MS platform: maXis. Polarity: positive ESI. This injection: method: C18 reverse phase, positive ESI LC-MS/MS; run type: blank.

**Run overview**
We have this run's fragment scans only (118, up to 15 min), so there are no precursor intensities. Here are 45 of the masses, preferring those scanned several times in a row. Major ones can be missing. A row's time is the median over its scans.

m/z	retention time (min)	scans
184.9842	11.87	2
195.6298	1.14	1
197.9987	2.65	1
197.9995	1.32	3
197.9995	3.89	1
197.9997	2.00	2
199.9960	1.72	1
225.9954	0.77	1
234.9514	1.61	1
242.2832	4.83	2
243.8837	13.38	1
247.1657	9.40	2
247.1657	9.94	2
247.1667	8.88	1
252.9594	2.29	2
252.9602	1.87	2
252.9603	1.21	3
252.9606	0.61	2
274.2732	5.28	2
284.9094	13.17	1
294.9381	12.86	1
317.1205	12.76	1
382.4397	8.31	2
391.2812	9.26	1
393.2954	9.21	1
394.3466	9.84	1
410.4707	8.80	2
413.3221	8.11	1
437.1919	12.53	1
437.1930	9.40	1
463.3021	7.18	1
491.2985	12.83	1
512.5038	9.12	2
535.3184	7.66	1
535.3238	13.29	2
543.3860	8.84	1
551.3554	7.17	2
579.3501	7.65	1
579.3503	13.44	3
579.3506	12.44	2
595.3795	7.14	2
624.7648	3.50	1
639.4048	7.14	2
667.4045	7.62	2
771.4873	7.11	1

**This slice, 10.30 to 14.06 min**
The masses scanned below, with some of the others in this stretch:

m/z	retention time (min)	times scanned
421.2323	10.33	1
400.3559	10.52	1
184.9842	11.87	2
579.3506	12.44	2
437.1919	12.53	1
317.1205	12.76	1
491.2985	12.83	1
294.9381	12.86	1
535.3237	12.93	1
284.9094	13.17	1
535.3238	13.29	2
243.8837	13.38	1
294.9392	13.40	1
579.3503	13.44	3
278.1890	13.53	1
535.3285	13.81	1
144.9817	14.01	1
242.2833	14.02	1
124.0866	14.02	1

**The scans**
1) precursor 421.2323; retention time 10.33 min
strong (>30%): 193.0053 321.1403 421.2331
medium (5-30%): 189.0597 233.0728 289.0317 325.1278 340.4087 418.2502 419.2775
Ion formula probably C18H39NaO7P+.

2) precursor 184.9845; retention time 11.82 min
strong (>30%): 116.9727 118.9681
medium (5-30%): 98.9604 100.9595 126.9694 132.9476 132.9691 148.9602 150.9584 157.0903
Likely inorganic or metal-containing ion. A better scan would help confirm this.

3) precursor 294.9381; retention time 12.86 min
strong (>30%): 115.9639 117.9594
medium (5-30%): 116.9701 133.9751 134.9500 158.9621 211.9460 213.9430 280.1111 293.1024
Unknown.

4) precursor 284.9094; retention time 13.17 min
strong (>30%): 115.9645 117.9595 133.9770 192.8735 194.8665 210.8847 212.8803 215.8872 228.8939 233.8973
Likely inorganic or metal-containing ion.

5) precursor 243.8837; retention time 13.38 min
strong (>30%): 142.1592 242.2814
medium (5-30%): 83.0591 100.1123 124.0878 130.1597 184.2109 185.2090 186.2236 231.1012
No confident match or formula.

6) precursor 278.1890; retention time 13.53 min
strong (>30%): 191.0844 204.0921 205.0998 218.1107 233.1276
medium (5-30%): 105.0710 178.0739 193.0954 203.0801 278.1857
Ion formula C20H24N+; adduct and structure open. A better scan would help confirm this. Much of the strong signal is not assigned to this ion.

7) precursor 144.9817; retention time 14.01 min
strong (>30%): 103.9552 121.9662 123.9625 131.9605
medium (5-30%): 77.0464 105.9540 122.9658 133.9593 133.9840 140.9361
Likely inorganic or metal-containing ion.

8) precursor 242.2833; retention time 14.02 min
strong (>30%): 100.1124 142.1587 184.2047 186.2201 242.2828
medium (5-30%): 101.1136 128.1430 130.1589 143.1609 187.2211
Likely Tetrabutylammonium, CCCC[N+](CCCC)(CCCC)CCCC (C16H36N, [M]+). Likely class: Organonitrogen compounds.
Assigned peaks:
  100.1124 C6H14N+
  128.1430 C8H18N+
  130.1589 C8H20N+
  142.1587 C9H20N+
  184.2047 C12H26N+ (loss of C4H10)
  186.2201 C12H28N+ (loss of C4H8)
  242.2828 precursor
Candidates for C16H36N [M]+, with the chance of each:
  0.81 Tetrabutylammonium, CCCC[N+](CCCC)(CCCC)CCCC
  0.19 not listed

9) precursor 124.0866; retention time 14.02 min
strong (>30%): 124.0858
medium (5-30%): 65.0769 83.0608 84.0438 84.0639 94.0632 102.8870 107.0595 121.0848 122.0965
Ion formula C6H10N3+; adduct and structure open.

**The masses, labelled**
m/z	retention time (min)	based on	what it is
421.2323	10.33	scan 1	tentatively C18H39NaO7P+
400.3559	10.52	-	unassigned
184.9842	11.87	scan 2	probably an inorganic or metal-containing ion
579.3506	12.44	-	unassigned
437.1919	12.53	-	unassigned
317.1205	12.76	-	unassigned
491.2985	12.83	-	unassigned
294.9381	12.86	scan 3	unassigned
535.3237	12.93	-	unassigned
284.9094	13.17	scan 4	probably an inorganic or metal-containing ion
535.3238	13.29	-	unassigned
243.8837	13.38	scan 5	unassigned
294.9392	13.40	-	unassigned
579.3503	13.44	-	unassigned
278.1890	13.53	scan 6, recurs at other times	probably C20H24N+ (the spectrum may be mixed) (perhaps background, or a peak's tail)
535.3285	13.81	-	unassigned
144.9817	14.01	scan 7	probably an inorganic or metal-containing ion
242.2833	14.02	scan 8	likely Tetrabutylammonium, C16H36N [M]+, usually a lab contaminant
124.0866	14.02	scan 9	probably C6H10N3+